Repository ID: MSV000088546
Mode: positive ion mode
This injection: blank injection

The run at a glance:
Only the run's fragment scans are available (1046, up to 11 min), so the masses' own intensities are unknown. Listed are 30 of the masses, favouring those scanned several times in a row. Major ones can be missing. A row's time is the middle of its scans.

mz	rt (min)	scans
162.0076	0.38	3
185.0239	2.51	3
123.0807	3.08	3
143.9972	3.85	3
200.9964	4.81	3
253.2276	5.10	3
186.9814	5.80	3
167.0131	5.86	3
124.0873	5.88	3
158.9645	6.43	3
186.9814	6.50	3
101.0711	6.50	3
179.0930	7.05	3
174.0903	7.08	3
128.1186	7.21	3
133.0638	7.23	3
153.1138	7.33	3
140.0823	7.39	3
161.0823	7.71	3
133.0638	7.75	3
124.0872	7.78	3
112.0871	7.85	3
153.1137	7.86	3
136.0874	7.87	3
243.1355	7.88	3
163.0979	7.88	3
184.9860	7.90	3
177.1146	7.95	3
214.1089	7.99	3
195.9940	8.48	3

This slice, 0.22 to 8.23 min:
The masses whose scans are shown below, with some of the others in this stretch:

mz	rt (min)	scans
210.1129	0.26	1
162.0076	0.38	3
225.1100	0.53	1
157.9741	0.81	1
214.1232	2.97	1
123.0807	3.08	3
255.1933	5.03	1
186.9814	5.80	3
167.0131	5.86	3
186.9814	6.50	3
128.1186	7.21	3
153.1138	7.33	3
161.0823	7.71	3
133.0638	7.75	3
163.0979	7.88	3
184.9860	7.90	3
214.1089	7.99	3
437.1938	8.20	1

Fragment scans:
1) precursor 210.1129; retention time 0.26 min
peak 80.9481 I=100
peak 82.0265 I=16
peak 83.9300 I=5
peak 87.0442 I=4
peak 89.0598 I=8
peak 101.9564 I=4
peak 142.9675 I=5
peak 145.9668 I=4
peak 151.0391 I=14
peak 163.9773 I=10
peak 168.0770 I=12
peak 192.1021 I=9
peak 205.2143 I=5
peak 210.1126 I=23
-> The ion is C11H16NO3+. This scan alone may not settle the call. Some main peaks are unassigned, so the spectrum may be mixed.

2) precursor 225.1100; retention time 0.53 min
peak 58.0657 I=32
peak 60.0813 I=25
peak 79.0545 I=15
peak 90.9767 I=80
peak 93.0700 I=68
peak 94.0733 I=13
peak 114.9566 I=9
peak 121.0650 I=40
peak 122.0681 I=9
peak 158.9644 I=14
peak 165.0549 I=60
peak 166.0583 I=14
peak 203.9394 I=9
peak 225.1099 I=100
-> Tentative composition C10H18NaO4+. The call may need more than this one scan.

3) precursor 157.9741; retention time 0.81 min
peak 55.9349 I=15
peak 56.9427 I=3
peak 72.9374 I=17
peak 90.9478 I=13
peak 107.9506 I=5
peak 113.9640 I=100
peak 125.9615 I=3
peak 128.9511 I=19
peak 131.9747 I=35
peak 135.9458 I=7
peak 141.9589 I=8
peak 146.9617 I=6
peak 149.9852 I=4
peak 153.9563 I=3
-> Likely inorganic or metal-containing ion. Estimated probability 0.80.

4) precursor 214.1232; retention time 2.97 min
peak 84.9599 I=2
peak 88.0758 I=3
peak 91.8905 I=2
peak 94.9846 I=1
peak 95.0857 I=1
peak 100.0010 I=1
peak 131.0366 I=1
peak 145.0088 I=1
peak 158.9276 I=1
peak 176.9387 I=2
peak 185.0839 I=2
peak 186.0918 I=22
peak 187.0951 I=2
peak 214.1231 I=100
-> Ion C14H16NO+, likely [M+H]+ of C14H15NO; structure open. This scan alone may not settle the call. Estimated probability 0.90.
Peak formulas, by exact mass:
88.0758: C4H10NO+ loss of C10H6
95.0857: C7H11+ loss of C7H5NO
186.0918: C12H12NO+ loss of C2H4
214.1231: precursor

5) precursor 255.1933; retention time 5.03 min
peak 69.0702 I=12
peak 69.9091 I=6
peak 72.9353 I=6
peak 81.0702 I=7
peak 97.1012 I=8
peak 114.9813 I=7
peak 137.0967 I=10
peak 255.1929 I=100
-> The ion is C13H28NaO3+. Another ion of the same compound would help confirm this.

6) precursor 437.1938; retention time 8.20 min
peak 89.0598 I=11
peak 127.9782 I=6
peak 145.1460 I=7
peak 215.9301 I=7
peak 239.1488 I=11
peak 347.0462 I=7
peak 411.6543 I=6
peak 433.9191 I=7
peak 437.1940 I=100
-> Tentative composition C24H30NaO6+.

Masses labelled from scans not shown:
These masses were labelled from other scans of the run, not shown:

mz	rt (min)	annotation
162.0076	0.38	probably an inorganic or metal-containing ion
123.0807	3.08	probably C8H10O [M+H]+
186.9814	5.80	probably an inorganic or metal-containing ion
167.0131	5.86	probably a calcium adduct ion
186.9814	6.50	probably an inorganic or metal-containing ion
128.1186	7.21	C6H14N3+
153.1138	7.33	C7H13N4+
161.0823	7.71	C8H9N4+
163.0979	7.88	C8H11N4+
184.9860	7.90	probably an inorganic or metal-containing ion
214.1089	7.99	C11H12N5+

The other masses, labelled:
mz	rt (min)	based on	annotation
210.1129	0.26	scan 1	probably C11H16NO3+ (the spectrum may be mixed)
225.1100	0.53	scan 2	tentatively C10H18NaO4+
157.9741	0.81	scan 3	probably an inorganic or metal-containing ion
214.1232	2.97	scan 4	probably C14H15NO [M+H]+
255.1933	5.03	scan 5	probably C13H28NaO3+
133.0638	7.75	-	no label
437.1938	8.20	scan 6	tentatively C24H30NaO6+